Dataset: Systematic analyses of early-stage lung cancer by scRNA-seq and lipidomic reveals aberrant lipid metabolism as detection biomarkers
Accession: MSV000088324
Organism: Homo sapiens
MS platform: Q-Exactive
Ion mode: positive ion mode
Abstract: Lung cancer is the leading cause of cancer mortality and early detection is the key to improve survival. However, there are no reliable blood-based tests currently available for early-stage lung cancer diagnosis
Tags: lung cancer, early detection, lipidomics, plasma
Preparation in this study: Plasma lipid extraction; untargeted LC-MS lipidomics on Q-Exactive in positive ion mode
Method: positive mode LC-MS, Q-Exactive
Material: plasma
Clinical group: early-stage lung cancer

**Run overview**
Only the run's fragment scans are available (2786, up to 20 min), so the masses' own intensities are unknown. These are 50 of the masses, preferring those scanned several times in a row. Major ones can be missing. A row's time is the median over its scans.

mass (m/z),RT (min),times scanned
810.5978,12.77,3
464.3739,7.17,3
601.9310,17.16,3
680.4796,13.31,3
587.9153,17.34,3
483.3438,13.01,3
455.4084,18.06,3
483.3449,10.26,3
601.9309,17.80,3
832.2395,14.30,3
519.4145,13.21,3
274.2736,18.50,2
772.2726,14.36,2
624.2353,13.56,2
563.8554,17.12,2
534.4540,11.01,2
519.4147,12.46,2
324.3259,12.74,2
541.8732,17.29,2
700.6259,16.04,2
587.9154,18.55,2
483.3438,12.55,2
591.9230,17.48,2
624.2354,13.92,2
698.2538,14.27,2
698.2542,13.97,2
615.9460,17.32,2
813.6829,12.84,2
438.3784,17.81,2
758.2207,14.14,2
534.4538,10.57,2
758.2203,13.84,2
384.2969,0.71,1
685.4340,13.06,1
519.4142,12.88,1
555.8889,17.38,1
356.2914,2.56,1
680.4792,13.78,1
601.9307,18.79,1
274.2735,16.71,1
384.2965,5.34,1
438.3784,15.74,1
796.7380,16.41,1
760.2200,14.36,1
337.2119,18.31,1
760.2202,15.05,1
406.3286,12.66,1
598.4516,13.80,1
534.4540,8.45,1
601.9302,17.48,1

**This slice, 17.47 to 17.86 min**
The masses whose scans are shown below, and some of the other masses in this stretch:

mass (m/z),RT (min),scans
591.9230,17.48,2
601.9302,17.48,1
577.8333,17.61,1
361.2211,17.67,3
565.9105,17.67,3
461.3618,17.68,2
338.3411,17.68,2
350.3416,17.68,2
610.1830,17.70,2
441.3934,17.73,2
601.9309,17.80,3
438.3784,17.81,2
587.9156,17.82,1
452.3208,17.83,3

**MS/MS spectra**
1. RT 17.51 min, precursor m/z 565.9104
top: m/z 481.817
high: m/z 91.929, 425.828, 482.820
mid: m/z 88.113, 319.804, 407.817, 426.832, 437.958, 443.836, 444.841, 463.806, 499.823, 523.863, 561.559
Likely inorganic or metal-containing ion.

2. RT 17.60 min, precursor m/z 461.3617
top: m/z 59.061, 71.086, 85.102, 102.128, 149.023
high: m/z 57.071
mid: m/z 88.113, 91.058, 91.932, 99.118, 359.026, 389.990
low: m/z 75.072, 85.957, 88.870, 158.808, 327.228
Ion C29H49O4+, likely [M+H]+ of C29H48O4; structure open.
Peak formulas, by exact mass: 57.071 C4H9+; 71.086 C5H11+; 85.102 C6H13+; 99.118 C7H15+; 149.023 C8H5O3+

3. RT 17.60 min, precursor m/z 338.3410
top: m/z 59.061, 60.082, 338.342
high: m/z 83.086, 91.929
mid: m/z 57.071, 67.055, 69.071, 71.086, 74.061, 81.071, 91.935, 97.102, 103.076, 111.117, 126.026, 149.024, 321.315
Ion C22H44NO+, likely [M+H]+ of C22H43NO; structure open.

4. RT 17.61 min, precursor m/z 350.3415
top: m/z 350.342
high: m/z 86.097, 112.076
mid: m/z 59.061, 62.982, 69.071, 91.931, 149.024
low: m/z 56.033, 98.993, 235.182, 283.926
Ion C23H44NO+, likely [M+H]+ of C23H43NO; structure open. Class: Piperidines.
Peak formulas, by exact mass: 69.071 C5H9+; 86.097 C5H12N+; 112.076 C6H10NO+; 350.342 C23H44NO+ (precursor)

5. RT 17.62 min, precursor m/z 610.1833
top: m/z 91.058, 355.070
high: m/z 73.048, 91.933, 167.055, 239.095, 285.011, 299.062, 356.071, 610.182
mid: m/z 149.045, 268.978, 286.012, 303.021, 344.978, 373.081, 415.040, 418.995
Likely siloxane background ion.

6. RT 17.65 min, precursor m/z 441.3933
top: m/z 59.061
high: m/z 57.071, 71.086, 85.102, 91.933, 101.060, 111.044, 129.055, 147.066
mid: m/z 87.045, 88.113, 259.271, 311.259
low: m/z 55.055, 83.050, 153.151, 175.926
Ion C27H53O4+, likely [M+H]+ of C27H52O4; structure open.
Structure candidates for C27H52O4 [M+H]+, most likely first: 14% CCCCCCCCCCCCCOC(=O)CCCCC(=O)OCCCCCCCC (in silico); 86% other
Peak formulas, by exact mass: 57.071 C4H9+; 71.086 C5H11+; 85.102 C6H13+; 87.045 C4H7O2+; 101.060 C5H9O2+; 111.044 C6H7O2+; 129.055 C6H9O3+; 147.066 C6H11O4+; 311.259 C19H35O3+

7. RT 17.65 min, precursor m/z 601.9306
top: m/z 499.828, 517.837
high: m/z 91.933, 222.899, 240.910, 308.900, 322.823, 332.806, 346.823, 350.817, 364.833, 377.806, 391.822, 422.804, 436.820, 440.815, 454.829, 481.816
Likely inorganic or metal-containing ion.

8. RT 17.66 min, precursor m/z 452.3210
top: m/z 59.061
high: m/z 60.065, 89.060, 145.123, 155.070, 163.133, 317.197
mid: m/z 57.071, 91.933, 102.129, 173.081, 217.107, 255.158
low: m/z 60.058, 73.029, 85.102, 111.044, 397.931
Ion formula C22H46NO8+; adduct and structure open. Some main peaks are unassigned, so the spectrum may be mixed.

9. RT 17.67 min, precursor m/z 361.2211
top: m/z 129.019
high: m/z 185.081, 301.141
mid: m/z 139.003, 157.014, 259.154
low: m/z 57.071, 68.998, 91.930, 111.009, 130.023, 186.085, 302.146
[M+H]+ of C18H32O7; probably Tributyl citrate, CCCCOC(=O)CC(O)(CC(=O)OCCCC)C(=O)OCCCC or a near isomer.
Structure candidates for C18H32O7 [M+H]+, most likely first: 40% Tributyl citrate, CCCCOC(=O)CC(O)(CC(=O)OCCCC)C(=O)OCCCC; 5% tris(2-methylpropyl) 2-hydroxypropane-1,2,3-tricarboxylate, CC(C)COC(=O)CC(O)(CC(=O)OCC(C)C)C(=O)OCC(C)C; 55% other
Peak formulas, by exact mass: 129.019 C5H5O4+; 157.014 C6H5O5+; 185.081 C9H13O4+; 259.154 C13H23O5+

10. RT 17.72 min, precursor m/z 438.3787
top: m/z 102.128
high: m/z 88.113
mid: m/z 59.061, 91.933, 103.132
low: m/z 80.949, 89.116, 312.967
Best ion formula, uncertain: C23H52NO6+. A better scan would help confirm this.

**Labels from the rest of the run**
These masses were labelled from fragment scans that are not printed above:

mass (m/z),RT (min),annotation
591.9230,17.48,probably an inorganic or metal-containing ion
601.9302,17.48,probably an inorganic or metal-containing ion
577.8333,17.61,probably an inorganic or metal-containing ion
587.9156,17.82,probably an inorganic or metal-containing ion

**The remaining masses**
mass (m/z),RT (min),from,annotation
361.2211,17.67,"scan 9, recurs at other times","likely Tributyl citrate or an isomer, C18H32O7 [M+H]+, usually a lab contaminant (perhaps background, or a peak's tail)"
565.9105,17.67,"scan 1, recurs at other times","probably an inorganic or metal-containing ion (perhaps background, or a peak's tail)"
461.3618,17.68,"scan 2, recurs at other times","probably C29H48O4 [M+H]+ (perhaps background, or a peak's tail)"
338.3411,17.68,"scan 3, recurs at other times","probably C22H43NO [M+H]+ (perhaps background, or a peak's tail)"
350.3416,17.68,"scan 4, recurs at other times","probably C23H43NO [M+H]+ (perhaps background, or a peak's tail)"
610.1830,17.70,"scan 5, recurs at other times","probably a siloxane background ion (perhaps background, or a peak's tail)"
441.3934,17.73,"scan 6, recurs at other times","probably C27H52O4 [M+H]+ (perhaps background, or a peak's tail)"
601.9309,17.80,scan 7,probably an inorganic or metal-containing ion
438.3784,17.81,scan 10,tentatively C23H52NO6+
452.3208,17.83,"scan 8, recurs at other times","probably C22H46NO8+ (the spectrum may be mixed) (perhaps background, or a peak's tail)"